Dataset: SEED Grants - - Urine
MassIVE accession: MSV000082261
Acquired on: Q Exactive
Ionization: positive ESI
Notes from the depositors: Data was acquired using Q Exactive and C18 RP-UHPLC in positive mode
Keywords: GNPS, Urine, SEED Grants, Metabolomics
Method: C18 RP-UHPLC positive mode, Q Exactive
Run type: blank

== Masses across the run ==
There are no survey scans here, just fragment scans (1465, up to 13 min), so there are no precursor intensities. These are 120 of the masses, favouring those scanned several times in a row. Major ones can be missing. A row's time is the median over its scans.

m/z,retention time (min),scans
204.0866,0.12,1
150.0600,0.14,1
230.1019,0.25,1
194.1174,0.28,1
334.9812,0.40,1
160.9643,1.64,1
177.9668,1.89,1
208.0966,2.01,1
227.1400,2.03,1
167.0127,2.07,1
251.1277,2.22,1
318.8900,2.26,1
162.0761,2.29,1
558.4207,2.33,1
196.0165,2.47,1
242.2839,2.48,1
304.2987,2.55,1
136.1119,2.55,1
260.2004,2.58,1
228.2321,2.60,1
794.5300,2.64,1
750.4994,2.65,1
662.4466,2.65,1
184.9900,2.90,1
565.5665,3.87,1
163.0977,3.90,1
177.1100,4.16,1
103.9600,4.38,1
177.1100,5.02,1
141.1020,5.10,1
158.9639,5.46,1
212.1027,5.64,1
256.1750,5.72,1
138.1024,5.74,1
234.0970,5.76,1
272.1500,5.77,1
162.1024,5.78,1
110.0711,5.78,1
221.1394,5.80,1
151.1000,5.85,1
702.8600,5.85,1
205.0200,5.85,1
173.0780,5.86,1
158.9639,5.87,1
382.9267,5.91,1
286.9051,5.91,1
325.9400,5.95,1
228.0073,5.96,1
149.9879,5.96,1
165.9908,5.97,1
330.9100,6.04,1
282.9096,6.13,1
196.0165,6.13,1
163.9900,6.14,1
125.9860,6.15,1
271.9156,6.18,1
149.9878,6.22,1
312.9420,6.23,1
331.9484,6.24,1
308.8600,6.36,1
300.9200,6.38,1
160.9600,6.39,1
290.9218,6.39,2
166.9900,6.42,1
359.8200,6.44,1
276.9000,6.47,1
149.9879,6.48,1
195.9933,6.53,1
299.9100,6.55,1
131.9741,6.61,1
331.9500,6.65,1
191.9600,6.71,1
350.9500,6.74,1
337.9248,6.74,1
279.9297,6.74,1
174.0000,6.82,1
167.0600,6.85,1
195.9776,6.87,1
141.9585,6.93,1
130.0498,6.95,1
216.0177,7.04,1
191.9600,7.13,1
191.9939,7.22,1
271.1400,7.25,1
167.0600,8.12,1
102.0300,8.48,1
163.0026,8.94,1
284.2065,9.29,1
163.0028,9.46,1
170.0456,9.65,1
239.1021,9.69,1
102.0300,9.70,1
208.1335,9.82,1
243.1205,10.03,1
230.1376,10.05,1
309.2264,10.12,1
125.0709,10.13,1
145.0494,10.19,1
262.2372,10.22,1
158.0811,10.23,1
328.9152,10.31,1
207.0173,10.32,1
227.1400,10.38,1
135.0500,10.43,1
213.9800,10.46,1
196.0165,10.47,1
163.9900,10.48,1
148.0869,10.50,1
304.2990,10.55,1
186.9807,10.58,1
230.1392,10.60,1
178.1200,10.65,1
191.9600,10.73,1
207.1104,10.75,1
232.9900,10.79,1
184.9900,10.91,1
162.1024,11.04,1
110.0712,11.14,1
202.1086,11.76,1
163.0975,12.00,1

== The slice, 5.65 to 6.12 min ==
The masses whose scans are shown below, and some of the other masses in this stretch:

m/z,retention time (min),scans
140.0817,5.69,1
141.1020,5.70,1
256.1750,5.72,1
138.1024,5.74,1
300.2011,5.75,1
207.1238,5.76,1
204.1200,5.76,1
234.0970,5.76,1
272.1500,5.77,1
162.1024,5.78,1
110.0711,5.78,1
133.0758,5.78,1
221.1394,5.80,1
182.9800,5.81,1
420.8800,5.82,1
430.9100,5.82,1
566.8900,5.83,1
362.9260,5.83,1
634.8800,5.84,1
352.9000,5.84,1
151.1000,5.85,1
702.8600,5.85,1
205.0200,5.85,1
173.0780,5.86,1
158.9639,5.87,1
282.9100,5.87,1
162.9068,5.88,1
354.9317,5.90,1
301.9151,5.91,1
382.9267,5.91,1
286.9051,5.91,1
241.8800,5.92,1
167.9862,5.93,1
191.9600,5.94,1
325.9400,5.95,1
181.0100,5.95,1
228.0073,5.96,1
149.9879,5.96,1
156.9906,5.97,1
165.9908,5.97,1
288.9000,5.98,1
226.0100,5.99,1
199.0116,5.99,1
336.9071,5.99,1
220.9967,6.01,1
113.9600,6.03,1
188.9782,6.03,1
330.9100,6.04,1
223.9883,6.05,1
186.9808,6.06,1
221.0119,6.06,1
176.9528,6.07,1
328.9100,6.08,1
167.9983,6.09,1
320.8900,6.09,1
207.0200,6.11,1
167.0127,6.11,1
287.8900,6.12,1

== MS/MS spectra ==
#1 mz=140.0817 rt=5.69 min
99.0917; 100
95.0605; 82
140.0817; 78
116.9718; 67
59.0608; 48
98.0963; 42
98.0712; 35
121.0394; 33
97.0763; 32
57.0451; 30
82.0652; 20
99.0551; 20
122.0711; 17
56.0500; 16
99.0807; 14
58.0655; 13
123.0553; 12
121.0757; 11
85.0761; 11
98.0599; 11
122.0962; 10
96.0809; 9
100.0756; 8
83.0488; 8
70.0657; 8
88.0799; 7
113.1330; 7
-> Ion C6H10N3O+, likely [M+H]+ of C6H9N3O; structure open.
Peak formulas, by exact mass:
- 56.0500 C3H6N+ loss of C3H4N2O
- 57.0451 C2H5N2+ loss of C4H5NO
- 58.0655 C3H8N+ loss of C3H2N2O
- 59.0608 C2H7N2+ loss of C4H3NO
- 70.0657 C4H8N+ loss of C2H2N2O
- 82.0652 C5H8N+ loss of CH2N2O
- 83.0488 C5H7O+ loss of CH3N3
- 85.0761 C4H9N2+ loss of C2HNO
- 95.0605 C5H7N2+ loss of CH3NO
- 97.0763 C5H9N2+ loss of HNCO
- 98.0599 C5H8NO+ loss of CH2N2
- 98.0712 C4H8N3+ loss of C2H2O
- 99.0551 C4H7N2O+ loss of C2H3N
- 100.0756 C5H10NO+ loss of CN2
- 122.0711 C6H8N3+ loss of H2O
- 123.0553 C6H7N2O+ loss of NH3
- 140.0817 C6H10N3O+ precursor

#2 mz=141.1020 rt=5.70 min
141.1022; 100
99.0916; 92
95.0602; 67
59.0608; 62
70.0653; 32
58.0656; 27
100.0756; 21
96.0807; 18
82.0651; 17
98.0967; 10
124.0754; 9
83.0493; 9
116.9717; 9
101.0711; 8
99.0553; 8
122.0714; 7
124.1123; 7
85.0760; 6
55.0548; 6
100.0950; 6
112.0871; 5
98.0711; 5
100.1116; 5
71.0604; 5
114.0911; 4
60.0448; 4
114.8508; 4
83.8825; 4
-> Composition C7H13N2O+; not identified further.
Peak formulas, by exact mass:
- 55.0548 C4H7+ loss of C3H6N2O
- 58.0656 C3H8N+ loss of C4H5NO
- 59.0608 C2H7N2+ loss of C5H6O
- 60.0448 C2H6NO+ loss of C5H7N
- 70.0653 C4H8N+ loss of C3H5NO
- 71.0604 C3H7N2+ loss of C4H6O
- 82.0651 C5H8N+ loss of C2H5NO
- 83.0493 C5H7O+ loss of C2H6N2
- 85.0760 C4H9N2+ loss of C3H4O
- 95.0602 C5H7N2+ loss of C2H6O
- 96.0807 C6H10N+ loss of CH3NO
- 98.0967 C6H12N+ loss of HNCO
- 99.0553 C4H7N2O+ loss of C3H6
- 99.0916 C5H11N2+ loss of C2H2O
- 100.0756 C5H10NO+ loss of C2H3N
- 101.0711 C4H9N2O+ loss of C3H4
- 114.0911 C6H12NO+ loss of HCN
- 124.0754 C7H10NO+ loss of NH3
- 141.1022 C7H13N2O+ precursor

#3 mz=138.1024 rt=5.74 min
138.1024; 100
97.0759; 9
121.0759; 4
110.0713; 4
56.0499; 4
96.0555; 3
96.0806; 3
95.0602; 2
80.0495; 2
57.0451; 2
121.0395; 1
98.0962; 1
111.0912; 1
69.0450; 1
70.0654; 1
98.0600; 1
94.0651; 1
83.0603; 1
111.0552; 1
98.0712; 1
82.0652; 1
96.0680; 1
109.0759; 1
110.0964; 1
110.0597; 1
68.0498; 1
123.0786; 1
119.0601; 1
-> Composition C7H12N3+; not identified further.
Peak formulas, by exact mass:
- 56.0499 C3H6N+ loss of C4H6N2
- 57.0451 C2H5N2+ loss of C5H7N
- 68.0498 C4H6N+ loss of C3H6N2
- 69.0450 C3H5N2+ loss of C4H7N
- 70.0654 C4H8N+ loss of C3H4N2
- 80.0495 C5H6N+ loss of C2H6N2
- 82.0652 C5H8N+ loss of C2H4N2
- 83.0603 C4H7N2+ loss of C3H5N
- 94.0651 C6H8N+ loss of CH4N2
- 95.0602 C5H7N2+ loss of C2H5N
- 96.0555 C4H6N3+ loss of C3H6
- 96.0806 C6H10N+ loss of CH2N2
- 97.0759 C5H9N2+ loss of C2H3N
- 98.0712 C4H8N3+ loss of C3H4
- 98.0962 C6H12N+ loss of CN2
- 109.0759 C6H9N2+ loss of CH3N
- 110.0713 C5H8N3+ loss of C2H4
- 111.0912 C6H11N2+ loss of HCN
- 121.0759 C7H9N2+ loss of NH3
- 138.1024 C7H12N3+ precursor

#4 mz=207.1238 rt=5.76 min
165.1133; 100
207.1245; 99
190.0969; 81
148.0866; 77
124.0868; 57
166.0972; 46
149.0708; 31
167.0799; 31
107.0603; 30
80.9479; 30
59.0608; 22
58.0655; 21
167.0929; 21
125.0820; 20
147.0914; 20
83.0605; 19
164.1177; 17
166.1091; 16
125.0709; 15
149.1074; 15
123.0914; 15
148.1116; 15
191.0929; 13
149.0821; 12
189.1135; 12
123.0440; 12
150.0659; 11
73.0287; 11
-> Composition C10H15N4O+; not identified further.
Peak formulas, by exact mass:
- 58.0655 C3H8N+ loss of C7H7N3O
- 59.0608 C2H7N2+ loss of C8H8N2O
- 83.0605 C4H7N2+ loss of C6H8N2O
- 107.0603 C6H7N2+ loss of C4H8N2O
- 123.0914 C7H11N2+ loss of C3H4N2O
- 124.0868 C6H10N3+ loss of C4H5NO
- 125.0709 C6H9N2O+ loss of C4H6N2
- 125.0820 C5H9N4+ loss of C5H6O
- 147.0914 C9H11N2+ loss of CH4N2O
- 148.0866 C8H10N3+ loss of C2H5NO
- 149.0708 C8H9N2O+ loss of C2H6N2
- 149.0821 C7H9N4+ loss of C3H6O
- 149.1074 C9H13N2+ loss of CH2N2O
- 150.0659 C7H8N3O+ loss of C3H7N
- 164.1177 C9H14N3+ loss of HNCO
- 165.1133 C8H13N4+ loss of C2H2O
- 166.0972 C8H12N3O+ loss of C2H3N
- 166.1091 C9H14N2O+•
- 167.0929 C7H11N4O+ loss of C3H4
- 189.1135 C10H13N4+ loss of H2O
- 190.0969 C10H12N3O+ loss of NH3
- 191.0929 C9H11N4O+ loss of CH4
- 207.1245 C10H15N4O+ precursor

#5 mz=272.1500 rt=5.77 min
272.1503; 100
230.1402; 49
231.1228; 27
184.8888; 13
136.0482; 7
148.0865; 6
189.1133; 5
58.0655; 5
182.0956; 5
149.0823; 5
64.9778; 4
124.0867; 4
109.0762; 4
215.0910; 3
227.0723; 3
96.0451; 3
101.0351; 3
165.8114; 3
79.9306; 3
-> Composition C14H18N5O+; not identified further. Another ion of the same compound would help confirm this.
Peak formulas, by exact mass:
- 58.0655 C3H8N+
- 96.0451 C5H6NO+ loss of C9H12N4
- 109.0762 C6H9N2+ loss of C8H9N3O
- 124.0867 C6H10N3+ loss of C8H8N2O
- 148.0865 C8H10N3+ loss of C6H8N2O
- 149.0823 C7H9N4+ loss of C7H9NO
- 189.1133 C10H13N4+ loss of C4H5NO
- 230.1402 C12H16N5+ loss of C2H2O
- 272.1503 C14H18N5O+ precursor

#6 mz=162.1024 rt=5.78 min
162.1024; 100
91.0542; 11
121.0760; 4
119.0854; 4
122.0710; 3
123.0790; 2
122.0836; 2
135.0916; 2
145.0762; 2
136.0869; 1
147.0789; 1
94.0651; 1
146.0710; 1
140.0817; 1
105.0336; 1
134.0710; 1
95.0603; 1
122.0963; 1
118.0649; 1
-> Composition C9H12N3+; not identified further.
Peak formulas, by exact mass:
- 91.0542 C7H7+ loss of C2H5N3
- 94.0651 C6H8N+ loss of C3H4N2
- 95.0603 C5H7N2+ loss of C4H5N
- 118.0649 C8H8N+ loss of CH4N2
- 121.0760 C7H9N2+ loss of C2H3N
- 122.0710 C6H8N3+ loss of C3H4
- 122.0836 C7H10N2+•
- 122.0963 C8H12N+ loss of CN2
- 123.0790 C6H9N3+•
- 134.0710 C7H8N3+ loss of C2H4
- 135.0916 C8H11N2+ loss of HCN
- 136.0869 C7H10N3+ loss of C2H2
- 145.0762 C9H9N2+ loss of NH3
- 146.0710 C8H8N3+ loss of CH4
- 147.0789 C8H9N3+•
- 162.1024 C9H12N3+ precursor

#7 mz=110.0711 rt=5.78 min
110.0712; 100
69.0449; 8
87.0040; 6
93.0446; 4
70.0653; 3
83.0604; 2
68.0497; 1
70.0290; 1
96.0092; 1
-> Composition C5H8N3+; not identified further.
Peak formulas, by exact mass:
- 68.0497 C4H6N+ loss of CH2N2
- 69.0449 C3H5N2+ loss of C2H3N
- 70.0653 C4H8N+ loss of CN2
- 83.0604 C4H7N2+ loss of HCN
- 93.0446 C5H5N2+ loss of NH3
- 110.0712 C5H8N3+ precursor

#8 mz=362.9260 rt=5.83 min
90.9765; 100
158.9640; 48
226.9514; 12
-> Reads as salt cluster ion.

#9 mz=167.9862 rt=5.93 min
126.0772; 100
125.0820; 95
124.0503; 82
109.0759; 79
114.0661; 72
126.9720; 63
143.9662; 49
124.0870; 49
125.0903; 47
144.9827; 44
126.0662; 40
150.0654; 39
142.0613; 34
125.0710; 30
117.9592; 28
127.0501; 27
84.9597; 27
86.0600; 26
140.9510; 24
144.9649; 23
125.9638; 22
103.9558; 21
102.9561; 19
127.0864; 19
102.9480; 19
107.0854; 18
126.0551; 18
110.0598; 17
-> Reads as inorganic or metal-containing ion. A better scan would help confirm this.

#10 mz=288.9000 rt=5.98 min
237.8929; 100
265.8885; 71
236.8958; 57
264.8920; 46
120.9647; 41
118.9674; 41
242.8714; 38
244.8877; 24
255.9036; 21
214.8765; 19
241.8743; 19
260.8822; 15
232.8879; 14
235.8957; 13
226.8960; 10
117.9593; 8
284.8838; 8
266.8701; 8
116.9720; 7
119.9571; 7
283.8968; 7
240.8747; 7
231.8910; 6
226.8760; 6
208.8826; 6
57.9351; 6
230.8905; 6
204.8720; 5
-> Reads as inorganic or metal-containing ion.

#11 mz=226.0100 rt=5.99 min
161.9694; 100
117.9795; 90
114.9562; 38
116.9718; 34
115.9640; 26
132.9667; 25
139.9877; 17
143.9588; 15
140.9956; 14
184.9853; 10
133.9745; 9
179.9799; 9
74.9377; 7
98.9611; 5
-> Reads as inorganic or metal-containing ion.

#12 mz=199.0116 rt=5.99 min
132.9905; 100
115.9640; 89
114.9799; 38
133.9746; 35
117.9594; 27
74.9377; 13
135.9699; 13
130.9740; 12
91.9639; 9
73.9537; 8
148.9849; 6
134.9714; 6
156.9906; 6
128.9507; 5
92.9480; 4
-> Reads as inorganic or metal-containing ion.

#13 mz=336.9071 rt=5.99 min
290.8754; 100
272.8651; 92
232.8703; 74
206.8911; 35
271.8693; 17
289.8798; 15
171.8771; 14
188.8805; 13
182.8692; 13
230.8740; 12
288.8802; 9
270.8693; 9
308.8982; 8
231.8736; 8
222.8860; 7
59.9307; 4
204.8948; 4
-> Reads as inorganic or metal-containing ion.

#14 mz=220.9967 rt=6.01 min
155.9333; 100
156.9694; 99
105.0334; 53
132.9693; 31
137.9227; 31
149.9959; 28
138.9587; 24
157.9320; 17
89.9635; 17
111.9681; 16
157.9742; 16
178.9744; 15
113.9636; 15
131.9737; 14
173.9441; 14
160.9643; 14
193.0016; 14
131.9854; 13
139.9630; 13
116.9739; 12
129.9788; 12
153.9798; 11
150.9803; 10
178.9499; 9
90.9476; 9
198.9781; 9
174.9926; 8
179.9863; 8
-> Reads as inorganic or metal-containing ion.

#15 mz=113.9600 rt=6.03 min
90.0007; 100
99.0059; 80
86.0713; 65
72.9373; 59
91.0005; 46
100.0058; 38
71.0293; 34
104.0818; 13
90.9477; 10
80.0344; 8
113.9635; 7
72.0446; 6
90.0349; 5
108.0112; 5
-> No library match. Formula: undetermined.

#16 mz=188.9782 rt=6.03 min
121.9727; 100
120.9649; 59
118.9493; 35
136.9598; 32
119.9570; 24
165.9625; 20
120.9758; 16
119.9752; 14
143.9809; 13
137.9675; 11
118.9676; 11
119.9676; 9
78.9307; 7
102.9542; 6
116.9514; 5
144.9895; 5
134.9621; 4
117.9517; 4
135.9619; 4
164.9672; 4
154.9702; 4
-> Reads as inorganic or metal-containing ion.

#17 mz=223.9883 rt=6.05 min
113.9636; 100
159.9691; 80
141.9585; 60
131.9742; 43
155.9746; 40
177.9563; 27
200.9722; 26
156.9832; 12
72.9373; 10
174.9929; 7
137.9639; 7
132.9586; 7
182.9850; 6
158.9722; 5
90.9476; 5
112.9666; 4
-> Reads as inorganic or metal-containing ion.

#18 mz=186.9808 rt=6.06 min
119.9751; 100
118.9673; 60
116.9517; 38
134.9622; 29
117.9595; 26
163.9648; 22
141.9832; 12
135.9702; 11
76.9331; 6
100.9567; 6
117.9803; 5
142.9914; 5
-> Reads as inorganic or metal-containing ion.

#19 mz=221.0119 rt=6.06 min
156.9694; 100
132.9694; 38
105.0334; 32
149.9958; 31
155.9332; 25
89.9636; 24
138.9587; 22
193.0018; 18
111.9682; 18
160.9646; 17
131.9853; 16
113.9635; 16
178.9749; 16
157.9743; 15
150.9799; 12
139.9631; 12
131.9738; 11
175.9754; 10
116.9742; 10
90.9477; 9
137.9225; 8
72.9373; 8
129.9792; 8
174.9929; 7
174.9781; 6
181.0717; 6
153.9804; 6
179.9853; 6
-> Reads as inorganic or metal-containing ion.

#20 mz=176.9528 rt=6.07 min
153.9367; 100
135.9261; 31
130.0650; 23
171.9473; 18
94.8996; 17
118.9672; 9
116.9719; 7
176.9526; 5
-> Reads as inorganic or metal-containing ion. A better scan would help confirm this.

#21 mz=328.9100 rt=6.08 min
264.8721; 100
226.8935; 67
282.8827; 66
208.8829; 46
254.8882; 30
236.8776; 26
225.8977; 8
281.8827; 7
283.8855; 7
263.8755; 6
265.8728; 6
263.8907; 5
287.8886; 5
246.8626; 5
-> Reads as inorganic or metal-containing ion.

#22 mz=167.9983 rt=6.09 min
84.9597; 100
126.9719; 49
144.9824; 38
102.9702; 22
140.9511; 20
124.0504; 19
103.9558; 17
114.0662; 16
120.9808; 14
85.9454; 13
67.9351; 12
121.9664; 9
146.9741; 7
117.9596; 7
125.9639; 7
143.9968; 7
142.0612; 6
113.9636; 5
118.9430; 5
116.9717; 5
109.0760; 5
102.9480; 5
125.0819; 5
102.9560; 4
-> Reads as inorganic or metal-containing ion.

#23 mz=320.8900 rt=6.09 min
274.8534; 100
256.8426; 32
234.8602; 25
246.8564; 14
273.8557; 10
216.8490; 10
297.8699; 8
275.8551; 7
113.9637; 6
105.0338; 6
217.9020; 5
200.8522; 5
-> Reads as inorganic or metal-containing ion.

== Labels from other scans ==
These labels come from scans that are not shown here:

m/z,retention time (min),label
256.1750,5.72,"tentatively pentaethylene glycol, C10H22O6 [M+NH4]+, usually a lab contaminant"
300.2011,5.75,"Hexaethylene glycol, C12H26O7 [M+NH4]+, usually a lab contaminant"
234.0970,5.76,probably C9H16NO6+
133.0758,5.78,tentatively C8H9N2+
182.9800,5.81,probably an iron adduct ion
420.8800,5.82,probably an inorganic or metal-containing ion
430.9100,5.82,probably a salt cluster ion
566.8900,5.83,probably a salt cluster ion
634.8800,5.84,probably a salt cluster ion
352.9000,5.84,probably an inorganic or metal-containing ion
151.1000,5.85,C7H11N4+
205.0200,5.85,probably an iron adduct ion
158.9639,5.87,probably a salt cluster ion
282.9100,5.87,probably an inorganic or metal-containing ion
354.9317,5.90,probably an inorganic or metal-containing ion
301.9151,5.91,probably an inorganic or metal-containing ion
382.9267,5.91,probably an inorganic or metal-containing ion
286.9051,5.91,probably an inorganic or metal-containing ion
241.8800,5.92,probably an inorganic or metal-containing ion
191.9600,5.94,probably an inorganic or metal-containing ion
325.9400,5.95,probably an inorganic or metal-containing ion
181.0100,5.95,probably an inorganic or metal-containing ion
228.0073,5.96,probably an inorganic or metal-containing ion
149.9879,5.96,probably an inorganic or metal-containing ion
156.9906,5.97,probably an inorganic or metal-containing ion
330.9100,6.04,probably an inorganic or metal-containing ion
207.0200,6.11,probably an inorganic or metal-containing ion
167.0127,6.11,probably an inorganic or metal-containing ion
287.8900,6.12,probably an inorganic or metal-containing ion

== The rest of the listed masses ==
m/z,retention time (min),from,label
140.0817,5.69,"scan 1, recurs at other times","probably C6H9N3O [M+H]+ (perhaps background, or a peak's tail)"
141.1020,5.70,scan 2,C7H13N2O+
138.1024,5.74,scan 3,C7H12N3+
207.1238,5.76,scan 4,C10H15N4O+
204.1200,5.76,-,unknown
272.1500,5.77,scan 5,probably C14H18N5O+
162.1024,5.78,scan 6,C9H12N3+
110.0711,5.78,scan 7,C5H8N3+
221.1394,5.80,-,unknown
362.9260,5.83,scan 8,probably a salt cluster ion
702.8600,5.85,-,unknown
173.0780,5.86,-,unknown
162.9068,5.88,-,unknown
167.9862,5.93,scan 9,probably an inorganic or metal-containing ion
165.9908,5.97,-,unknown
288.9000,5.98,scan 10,probably an inorganic or metal-containing ion
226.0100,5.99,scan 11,probably an inorganic or metal-containing ion
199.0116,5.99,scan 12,probably an inorganic or metal-containing ion
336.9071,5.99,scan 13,probably an inorganic or metal-containing ion
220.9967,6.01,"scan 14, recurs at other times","probably an inorganic or metal-containing ion (perhaps background, or a peak's tail)"
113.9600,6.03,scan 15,unknown
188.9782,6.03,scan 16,probably an inorganic or metal-containing ion
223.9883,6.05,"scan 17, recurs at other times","probably an inorganic or metal-containing ion (perhaps background, or a peak's tail)"
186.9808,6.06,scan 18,probably an inorganic or metal-containing ion
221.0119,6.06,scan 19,probably an inorganic or metal-containing ion
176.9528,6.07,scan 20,probably an inorganic or metal-containing ion
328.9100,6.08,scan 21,probably an inorganic or metal-containing ion
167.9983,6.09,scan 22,probably an inorganic or metal-containing ion
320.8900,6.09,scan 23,probably an inorganic or metal-containing ion